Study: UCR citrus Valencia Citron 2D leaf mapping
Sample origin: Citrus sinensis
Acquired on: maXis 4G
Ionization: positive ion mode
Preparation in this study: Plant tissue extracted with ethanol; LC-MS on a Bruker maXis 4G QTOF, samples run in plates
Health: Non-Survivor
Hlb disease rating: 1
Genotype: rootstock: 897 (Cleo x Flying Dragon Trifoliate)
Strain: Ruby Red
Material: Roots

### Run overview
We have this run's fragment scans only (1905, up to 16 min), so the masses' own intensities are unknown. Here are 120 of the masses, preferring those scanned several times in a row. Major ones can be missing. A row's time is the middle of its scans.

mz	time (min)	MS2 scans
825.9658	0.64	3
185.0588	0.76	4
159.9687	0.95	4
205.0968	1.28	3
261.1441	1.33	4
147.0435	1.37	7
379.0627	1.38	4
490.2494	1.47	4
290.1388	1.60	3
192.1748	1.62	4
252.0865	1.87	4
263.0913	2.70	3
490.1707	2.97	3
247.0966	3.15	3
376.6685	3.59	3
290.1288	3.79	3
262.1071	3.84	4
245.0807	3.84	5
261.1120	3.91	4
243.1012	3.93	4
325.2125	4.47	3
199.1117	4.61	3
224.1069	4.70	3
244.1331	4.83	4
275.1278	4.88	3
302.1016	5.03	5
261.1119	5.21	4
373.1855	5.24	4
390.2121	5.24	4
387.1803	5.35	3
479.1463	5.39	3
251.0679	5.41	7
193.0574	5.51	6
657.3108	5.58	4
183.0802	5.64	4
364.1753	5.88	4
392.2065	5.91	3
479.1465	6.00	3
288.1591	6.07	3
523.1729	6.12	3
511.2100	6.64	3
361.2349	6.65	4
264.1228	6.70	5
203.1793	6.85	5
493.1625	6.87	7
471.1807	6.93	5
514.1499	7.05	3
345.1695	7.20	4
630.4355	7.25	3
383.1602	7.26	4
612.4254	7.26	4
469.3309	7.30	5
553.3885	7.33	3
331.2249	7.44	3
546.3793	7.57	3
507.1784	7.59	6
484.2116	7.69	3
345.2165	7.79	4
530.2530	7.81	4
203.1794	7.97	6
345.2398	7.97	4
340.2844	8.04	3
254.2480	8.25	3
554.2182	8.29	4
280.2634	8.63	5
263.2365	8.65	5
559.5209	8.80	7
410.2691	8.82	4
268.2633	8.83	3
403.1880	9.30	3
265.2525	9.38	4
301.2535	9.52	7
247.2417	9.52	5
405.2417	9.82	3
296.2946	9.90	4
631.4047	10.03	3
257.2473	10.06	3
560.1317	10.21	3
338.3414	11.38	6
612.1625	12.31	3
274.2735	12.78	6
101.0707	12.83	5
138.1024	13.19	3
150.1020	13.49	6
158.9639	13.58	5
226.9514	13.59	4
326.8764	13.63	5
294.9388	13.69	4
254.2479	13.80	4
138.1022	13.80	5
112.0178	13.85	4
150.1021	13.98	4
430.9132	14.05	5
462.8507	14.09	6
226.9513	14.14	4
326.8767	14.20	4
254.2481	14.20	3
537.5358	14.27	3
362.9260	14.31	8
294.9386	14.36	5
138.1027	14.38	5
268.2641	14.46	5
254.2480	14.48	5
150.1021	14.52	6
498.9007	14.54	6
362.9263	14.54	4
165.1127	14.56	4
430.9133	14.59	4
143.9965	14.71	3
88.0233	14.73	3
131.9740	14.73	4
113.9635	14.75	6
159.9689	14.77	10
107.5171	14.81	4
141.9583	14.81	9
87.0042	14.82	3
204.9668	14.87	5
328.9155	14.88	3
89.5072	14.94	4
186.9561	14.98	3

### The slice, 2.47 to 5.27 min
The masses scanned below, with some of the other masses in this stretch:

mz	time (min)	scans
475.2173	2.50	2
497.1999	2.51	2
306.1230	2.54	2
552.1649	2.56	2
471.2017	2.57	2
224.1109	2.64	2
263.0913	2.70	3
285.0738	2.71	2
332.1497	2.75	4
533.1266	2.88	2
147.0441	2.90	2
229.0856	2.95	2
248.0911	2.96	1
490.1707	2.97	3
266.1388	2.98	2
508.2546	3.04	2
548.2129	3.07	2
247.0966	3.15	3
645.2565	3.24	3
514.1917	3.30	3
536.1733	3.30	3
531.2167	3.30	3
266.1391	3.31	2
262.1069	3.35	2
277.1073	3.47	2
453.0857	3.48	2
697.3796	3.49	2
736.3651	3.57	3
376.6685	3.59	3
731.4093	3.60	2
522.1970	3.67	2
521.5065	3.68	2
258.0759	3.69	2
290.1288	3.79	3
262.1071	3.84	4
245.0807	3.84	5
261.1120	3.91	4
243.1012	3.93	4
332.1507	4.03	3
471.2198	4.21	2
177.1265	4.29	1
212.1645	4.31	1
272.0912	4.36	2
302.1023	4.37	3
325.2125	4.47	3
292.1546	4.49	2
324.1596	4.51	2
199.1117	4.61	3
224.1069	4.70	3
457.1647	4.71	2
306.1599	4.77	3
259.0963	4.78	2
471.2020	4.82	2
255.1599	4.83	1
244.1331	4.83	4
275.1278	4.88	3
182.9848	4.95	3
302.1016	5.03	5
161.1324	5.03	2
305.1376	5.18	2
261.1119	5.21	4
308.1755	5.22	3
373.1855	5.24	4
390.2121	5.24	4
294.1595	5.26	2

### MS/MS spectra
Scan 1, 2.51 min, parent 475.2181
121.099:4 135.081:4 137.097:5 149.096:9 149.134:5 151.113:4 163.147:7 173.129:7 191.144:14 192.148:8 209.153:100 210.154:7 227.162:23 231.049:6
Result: The ion is C22H35O11+.
Annotated peaks:
- 231.049 = C9H11O7+
- 227.162 = C13H23O3+
- 209.153 = C13H21O2+
- 191.144 = C13H19O+
- 163.147 = C12H19+
- 151.113 = C10H15O+
- 149.096 = C10H13O+
- 137.097 = C9H13O+
- 135.081 = C9H11O+

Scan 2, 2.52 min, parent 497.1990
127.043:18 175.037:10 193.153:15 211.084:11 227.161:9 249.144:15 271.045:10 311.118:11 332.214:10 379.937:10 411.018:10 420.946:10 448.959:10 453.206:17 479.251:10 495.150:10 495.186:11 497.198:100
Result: Best ion formula, uncertain: C22H34NaO11+. This ion alone may not settle the call.

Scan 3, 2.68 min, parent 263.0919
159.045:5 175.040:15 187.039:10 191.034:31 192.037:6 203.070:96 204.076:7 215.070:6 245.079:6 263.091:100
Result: The ion is C14H15O5+.
Annotated peaks:
- 263.091 = C14H15O5+ precursor
- 245.079 = C14H13O4+ (H2O lost)
- 215.070 = C13H11O3+ (CH4O2 lost)
- 203.070 = C12H11O3+ (C2H4O2 lost)
- 191.034 = C10H7O4+ (C4H8O lost)
- 187.039 = C11H7O3+ (C3H8O2 lost)
- 175.040 = C10H7O3+ (C4H8O2 lost)
- 159.045 = C10H7O2+ (C4H8O3 lost)

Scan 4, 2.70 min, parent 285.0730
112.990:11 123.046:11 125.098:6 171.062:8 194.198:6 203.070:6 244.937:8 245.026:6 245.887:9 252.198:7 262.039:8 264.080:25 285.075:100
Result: Best ion formula, uncertain: C16H13O5+. A better scan would help confirm this.

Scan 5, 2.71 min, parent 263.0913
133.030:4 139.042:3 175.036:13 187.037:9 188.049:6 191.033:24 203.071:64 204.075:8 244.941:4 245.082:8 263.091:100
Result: Ion C14H15O5+, likely [M+H]+ of C14H14O5; structure open. Likely class: Coumarins and derivatives.
Annotated peaks:
- 263.091 = C14H15O5+ precursor
- 245.082 = C14H13O4+ (H2O lost)
- 203.071 = C12H11O3+ (C2H4O2 lost)
- 191.033 = C10H7O4+ (C4H8O lost)
- 187.037 = C11H7O3+ (C3H8O2 lost)
- 133.030 = C8H5O2+ (C6H10O3 lost)

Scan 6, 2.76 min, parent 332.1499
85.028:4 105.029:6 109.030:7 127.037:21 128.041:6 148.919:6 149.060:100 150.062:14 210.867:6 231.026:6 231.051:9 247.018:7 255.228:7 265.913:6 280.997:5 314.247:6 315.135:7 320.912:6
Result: The ion is C18H22NO5+.
Annotated peaks:
- 231.026 = C12H7O5+ (C6H15N lost)
- 149.060 = C9H9O2+ (C9H13NO3 lost)
- 109.030 = C6H5O2+
- 85.028 = C4H5O2+

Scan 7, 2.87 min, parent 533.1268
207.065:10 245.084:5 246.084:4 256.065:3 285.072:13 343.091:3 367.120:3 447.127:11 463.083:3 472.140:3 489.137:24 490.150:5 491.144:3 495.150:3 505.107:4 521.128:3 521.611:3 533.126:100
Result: The ion is C23H26NaO13+.
Annotated peaks:
- 533.126 = C23H26NaO13+ precursor
- 489.137 = C22H26NaO11+ (CO2 lost)
- 245.084 = C7H17O9+
- 207.065 = C11H11O4+

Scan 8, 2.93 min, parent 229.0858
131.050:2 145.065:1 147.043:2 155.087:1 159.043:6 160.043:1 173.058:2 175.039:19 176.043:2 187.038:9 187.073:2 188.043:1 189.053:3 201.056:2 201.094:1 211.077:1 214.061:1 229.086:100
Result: The ion is C14H13O3+.
Annotated peaks:
- 229.086 = C14H13O3+ precursor
- 211.077 = C14H11O2+ (H2O lost)
- 189.053 = C11H9O3+ (C3H4 lost)
- 187.038 = C11H7O3+ (C3H6 lost)
- 175.039 = C10H7O3+ (C4H6 lost)
- 173.058 = C11H9O2+ (C3H4O lost)
- 159.043 = C10H7O2+ (C4H6O lost)
- 155.087 = C12H11+ (C2H2O3 lost)
- 147.043 = C9H7O2+ (C5H6O lost)
- 145.065 = C10H9O+ (C4H4O2 lost)
- 131.050 = C9H7O+ (C5H6O2 lost)

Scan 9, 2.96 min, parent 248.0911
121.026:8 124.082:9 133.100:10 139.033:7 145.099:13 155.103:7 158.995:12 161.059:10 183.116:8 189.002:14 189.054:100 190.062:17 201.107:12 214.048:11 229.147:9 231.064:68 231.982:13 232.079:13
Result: The ion is C13H14NO4+. This ion alone may not settle the call.
Annotated peaks:
- 231.064 = C13H11O4+ (NH3 lost)
- 214.048 = C12H8NO3+
- 189.054 = C11H9O3+ (C2H5NO lost)
- 161.059 = C10H9O2+ (C3H5NO2 lost)
- 133.100 = C10H13+ (C3HNO4 lost)

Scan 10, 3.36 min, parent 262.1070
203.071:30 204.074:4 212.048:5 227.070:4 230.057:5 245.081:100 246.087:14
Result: The ion is C14H16NO4+.
Annotated peaks:
- 245.081 = C14H13O4+ (NH3 lost)
- 227.070 = C14H11O3+ (H2O + NH3 lost)
- 203.071 = C12H11O3+ (C2H5NO lost)

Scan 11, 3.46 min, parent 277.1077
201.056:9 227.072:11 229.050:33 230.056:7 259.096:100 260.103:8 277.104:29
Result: Ion C15H17O5+, likely [M+H]+ of C15H16O5; structure open.
Annotated peaks:
- 277.104 = C15H17O5+ precursor
- 259.096 = C15H15O4+ (H2O lost)
- 229.050 = C13H9O4+
- 227.072 = C14H11O3+
- 201.056 = C12H9O3+ (C3H8O2 lost)

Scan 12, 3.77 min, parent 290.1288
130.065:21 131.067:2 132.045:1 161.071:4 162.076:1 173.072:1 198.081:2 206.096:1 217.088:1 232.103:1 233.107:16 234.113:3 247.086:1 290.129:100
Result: Ion C18H16N3O+, likely [M+H]+ of C18H15N3O; structure open.
Annotated peaks:
- 290.129 = C18H16N3O+ precursor
- 247.086 = C16H11N2O+ (C2H5N lost)
- 233.107 = C16H13N2+ (C2H3NO lost)
- 206.096 = C15H12N+ (C3H4N2O lost)
- 173.072 = C10H9N2O+ (C8H7N lost)
- 161.071 = C9H9N2O+ (C9H7N lost)
- 132.045 = C8H6NO+ (C10H10N2 lost)
- 130.065 = C9H8N+ (C9H8N2O lost)

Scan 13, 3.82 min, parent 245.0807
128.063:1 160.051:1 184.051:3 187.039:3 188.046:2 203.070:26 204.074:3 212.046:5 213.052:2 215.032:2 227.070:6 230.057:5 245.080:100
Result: The ion is C14H13O4+.
Annotated peaks:
- 245.080 = C14H13O4+ precursor
- 227.070 = C14H11O3+ (H2O lost)
- 215.032 = C12H7O4+ (C2H6 lost)
- 203.070 = C12H11O3+ (C2H2O lost)
- 187.039 = C11H7O3+ (C3H6O lost)

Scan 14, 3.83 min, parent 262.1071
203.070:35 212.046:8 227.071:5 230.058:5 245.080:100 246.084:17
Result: The ion is C14H16NO4+.
Annotated peaks:
- 245.080 = C14H13O4+ (NH3 lost)
- 227.071 = C14H11O3+ (H2O + NH3 lost)
- 203.070 = C12H11O3+ (C2H5NO lost)

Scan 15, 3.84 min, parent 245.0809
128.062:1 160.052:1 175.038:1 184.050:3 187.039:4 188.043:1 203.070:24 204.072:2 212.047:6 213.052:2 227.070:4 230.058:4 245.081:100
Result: The ion is C14H13O4+.
Annotated peaks:
- 245.081 = C14H13O4+ precursor
- 227.070 = C14H11O3+ (H2O lost)
- 203.070 = C12H11O3+ (C2H2O lost)
- 187.039 = C11H7O3+ (C3H6O lost)
- 175.038 = C10H7O3+ (C4H6O lost)

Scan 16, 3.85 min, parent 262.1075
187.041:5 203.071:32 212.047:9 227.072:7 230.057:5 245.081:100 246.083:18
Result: The ion is C14H16NO4+.
Annotated peaks:
- 245.081 = C14H13O4+ (NH3 lost)
- 203.071 = C12H11O3+ (C2H5NO lost)

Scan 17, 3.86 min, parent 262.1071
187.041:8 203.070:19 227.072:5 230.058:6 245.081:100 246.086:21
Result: The ion is C14H16NO4+.
Annotated peaks:
- 245.081 = C14H13O4+ (NH3 lost)
- 203.070 = C12H11O3+ (C2H5NO lost)

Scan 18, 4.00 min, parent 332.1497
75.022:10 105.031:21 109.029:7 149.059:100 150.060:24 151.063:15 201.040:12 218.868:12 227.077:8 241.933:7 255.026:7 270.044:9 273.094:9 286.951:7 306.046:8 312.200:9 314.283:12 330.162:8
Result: The ion is C18H22NO5+.
Annotated peaks:
- 149.059 = C9H9O2+ (C9H13NO3 lost)
- 109.029 = C6H5O2+
Possible structures for C18H18O5 [M+NH4]+ (probability):
- Diethylene glycol dibenzoate, O=C(OCCOCCOC(=O)c1ccccc1)c1ccccc1 14%
- something else 86%

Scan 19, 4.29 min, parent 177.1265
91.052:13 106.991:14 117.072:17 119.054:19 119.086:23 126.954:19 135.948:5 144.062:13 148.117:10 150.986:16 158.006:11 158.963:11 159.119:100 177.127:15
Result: Best ion formula, uncertain: C12H17O+.

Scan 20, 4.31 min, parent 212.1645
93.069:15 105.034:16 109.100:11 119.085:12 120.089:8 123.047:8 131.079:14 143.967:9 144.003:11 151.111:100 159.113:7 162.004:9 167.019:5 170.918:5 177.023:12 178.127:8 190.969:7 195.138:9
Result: The ion is C12H22NO2+.
Annotated peaks:
- 195.138 = C12H19O2+ (NH3 lost)
- 151.111 = C10H15O+ (C2H7NO lost)
- 119.085 = C9H11+
- 109.100 = C8H13+ (C4H9NO2 lost)
- 105.034 = C7H5O+
- 93.069 = C7H9+ (C5H13NO2 lost)

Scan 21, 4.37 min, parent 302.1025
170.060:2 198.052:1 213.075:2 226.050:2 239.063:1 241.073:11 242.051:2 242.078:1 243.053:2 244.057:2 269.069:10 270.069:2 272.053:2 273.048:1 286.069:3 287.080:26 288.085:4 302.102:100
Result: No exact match. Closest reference: 2-hydroxy-1,3-dimethoxy-10-methylacridin-9-one, COc1cc2c(c(OC)c1O)c(=O)c1ccccc1n2C ([M+H]+ 286.1074), shifted by +15.9949 (+O). Formula C16H15NO5, [M+H]+. The link is tentative.
Annotated peaks:
- 302.102 = C16H16NO5+ precursor
- 286.069 = C15H12NO5+ (CH4 lost)
- 272.053 = C14H10NO5+ (C2H6 lost)
- 226.050 = C13H8NO3+ (C3H8O2 lost)
- 213.075 = C10H13O5+ (C6H3N lost)
- 170.060 = C11H8NO+ (C5H8O4 lost)

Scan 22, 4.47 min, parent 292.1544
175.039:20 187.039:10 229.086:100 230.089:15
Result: Ion C16H22NO4+, likely [M+NH4]+ of C16H18O4; structure open. Likely class: Coumarins and derivatives.
Annotated peaks:
- 229.086 = C14H13O3+
- 175.039 = C10H7O3+ (C6H15NO lost)

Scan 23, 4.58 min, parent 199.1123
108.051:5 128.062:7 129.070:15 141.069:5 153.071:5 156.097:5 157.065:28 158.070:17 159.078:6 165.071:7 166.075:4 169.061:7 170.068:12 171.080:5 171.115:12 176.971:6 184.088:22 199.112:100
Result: The ion is C14H15O+.
Annotated peaks:
- 199.112 = C14H15O+ precursor
- 171.115 = C13H15+ (CO lost)
- 171.080 = C12H11O+ (C2H4 lost)
- 165.071 = C13H9+
- 157.065 = C11H9O+ (C3H6 lost)
- 153.071 = C12H9+ (C2H6O lost)
- 141.069 = C11H9+ (C3H6O lost)
- 129.070 = C10H9+ (C4H6O lost)

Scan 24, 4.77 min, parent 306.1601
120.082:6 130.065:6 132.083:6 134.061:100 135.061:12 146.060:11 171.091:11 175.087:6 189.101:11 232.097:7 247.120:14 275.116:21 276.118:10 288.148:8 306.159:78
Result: Ion C19H20N3O+, likely [M+H]+ of C19H19N3O; structure open.
Annotated peaks:
- 306.159 = C19H20N3O+ precursor
- 288.148 = C19H18N3+ (H2O lost)
- 275.116 = C18H15N2O+ (CH5N lost)
- 189.101 = C11H13N2O+ (C8H7N lost)
- 175.087 = C10H11N2O+ (C9H9N lost)
- 171.091 = C11H11N2+ (C8H9NO lost)
- 146.060 = C9H8NO+ (C10H12N2 lost)
- 134.061 = C8H8NO+ (C11H12N2 lost)
- 130.065 = C9H8N+ (C10H12N2O lost)
- 120.082 = C8H10N+ (C11H10N2O lost)

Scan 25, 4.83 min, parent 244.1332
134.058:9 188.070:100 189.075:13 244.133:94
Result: Ion C15H18NO2+, likely [M+H]+ of C15H17NO2; structure open.
Annotated peaks:
- 244.133 = C15H18NO2+ precursor
- 188.070 = C11H10NO2+ (C4H8 lost)
Possible structures for C15H17NO2 [M+H]+ (probability):
- Cn1c(=O)c2c(c3ccccc31)OC(C)(C)CC2 20%
- something else 80%

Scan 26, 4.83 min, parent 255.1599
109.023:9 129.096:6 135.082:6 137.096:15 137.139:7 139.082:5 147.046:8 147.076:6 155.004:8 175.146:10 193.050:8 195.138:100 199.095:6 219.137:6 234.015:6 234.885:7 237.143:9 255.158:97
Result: Ion C14H23O4+, likely [M+H]+ of C14H22O4; structure open. A better scan would help confirm this.
Annotated peaks:
- 255.158 = C14H23O4+ precursor
- 219.137 = C14H19O2+ (2 H2O lost)
- 199.095 = C10H15O4+ (C4H8 lost)
- 195.138 = C12H19O2+ (C2H4O2 lost)
- 137.096 = C9H13O+ (C5H10O3 lost)
- 135.082 = C9H11O+ (C5H12O3 lost)

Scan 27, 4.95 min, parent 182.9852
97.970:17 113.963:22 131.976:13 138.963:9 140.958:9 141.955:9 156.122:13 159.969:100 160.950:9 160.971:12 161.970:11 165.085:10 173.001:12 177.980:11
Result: Reads as inorganic or metal-containing ion.

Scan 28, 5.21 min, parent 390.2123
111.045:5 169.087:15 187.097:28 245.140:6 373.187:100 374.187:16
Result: Ion C18H32NO8+, likely [M+NH4]+ of C18H28O8; structure open.
Annotated peaks:
- 373.187 = C18H29O8+ (NH3 lost)
- 187.097 = C9H15O4+
- 169.087 = C9H13O3+
- 111.045 = C6H7O2+
Possible structures for C18H28O8 [M+NH4]+ (probability):
- O=C1CCCCC(=O)OCCCOC(=O)CCCCC(=O)OCCCO1 (in silico) 9%
- CC1COC(=O)CCCCC(=O)OC(C)COC(=O)CCCCC(=O)O1 (in silico) 5%
- CC1COC(=O)CCCCC(=O)OCC(C)OC(=O)CCCCC(=O)O1 (in silico) 3%
- something else 83%

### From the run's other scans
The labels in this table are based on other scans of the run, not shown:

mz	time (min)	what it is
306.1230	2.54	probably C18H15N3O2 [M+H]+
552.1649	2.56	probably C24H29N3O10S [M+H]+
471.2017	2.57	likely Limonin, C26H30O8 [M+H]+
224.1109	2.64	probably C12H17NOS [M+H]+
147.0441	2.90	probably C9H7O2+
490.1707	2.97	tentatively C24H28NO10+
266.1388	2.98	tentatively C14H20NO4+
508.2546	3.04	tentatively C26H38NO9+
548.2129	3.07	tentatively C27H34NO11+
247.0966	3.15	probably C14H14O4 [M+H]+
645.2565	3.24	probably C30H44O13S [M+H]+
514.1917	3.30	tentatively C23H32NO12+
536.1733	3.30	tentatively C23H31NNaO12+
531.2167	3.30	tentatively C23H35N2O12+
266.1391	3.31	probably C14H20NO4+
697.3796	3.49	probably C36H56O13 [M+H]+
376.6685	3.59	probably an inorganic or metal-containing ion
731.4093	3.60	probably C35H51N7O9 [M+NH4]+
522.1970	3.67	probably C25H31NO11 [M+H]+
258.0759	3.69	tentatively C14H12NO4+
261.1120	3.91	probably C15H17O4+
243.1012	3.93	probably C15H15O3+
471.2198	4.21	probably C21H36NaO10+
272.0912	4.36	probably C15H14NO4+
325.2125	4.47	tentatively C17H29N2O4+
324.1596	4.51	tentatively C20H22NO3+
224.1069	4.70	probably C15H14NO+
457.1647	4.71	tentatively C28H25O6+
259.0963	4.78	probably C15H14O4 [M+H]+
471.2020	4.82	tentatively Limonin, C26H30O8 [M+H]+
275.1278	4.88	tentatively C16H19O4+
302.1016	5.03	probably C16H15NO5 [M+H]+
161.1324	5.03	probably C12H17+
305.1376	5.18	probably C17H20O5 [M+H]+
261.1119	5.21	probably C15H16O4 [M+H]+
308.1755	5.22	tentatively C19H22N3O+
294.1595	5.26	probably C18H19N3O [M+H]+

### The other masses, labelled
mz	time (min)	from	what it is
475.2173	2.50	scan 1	C22H35O11+
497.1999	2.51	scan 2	tentatively C22H34NaO11+
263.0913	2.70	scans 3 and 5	probably C14H14O5 [M+H]+
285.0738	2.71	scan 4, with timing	tentatively C16H13O5+, though it may just be [M+Na]+ of the molecule that gives 263.0913 (C14H14O5)
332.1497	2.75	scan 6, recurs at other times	C18H22NO5+ (perhaps background, or a peak's tail)
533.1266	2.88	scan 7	C23H26NaO13+
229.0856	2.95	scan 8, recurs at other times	C14H13O3+ (perhaps background, or a peak's tail)
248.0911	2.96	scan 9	probably C13H14NO4+
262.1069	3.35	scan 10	C14H16NO4+
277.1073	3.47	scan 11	probably C15H16O5 [M+H]+
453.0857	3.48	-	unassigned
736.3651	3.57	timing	probably [M+Na]+ of the molecule that gives 731.4093 (C35H51N7O9)
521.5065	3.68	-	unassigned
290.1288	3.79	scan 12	probably C18H15N3O [M+H]+
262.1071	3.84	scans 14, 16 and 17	C14H16NO4+
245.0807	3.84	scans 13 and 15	C14H13O4+
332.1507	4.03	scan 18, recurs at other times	C18H22NO5+ (perhaps background, or a peak's tail)
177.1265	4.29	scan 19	tentatively C12H17O+
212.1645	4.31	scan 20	C12H22NO2+
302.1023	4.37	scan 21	probably C16H15NO5 [M+H]+
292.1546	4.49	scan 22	probably C16H18O4 [M+NH4]+
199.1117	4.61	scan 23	C14H15O+
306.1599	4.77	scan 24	probably C19H19N3O [M+H]+
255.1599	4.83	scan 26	probably C14H22O4 [M+H]+
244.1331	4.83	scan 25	probably C15H17NO2 [M+H]+
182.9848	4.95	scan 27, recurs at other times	probably an inorganic or metal-containing ion (perhaps background, or a peak's tail)
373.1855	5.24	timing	probably [M+H]+ of the molecule that gives 390.2121 (C18H28O8)
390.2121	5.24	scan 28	probably C18H28O8 [M+NH4]+

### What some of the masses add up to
- At 3.60 min, 2 masses probably come from one molecule, C35H51N7O9: 731.4093 [M+NH4]+ and 736.3651 [M+Na]+.
- At 5.24 min, 2 masses probably come from one molecule, C18H28O8: 390.2121 [M+NH4]+ and 373.1855 [M+H]+.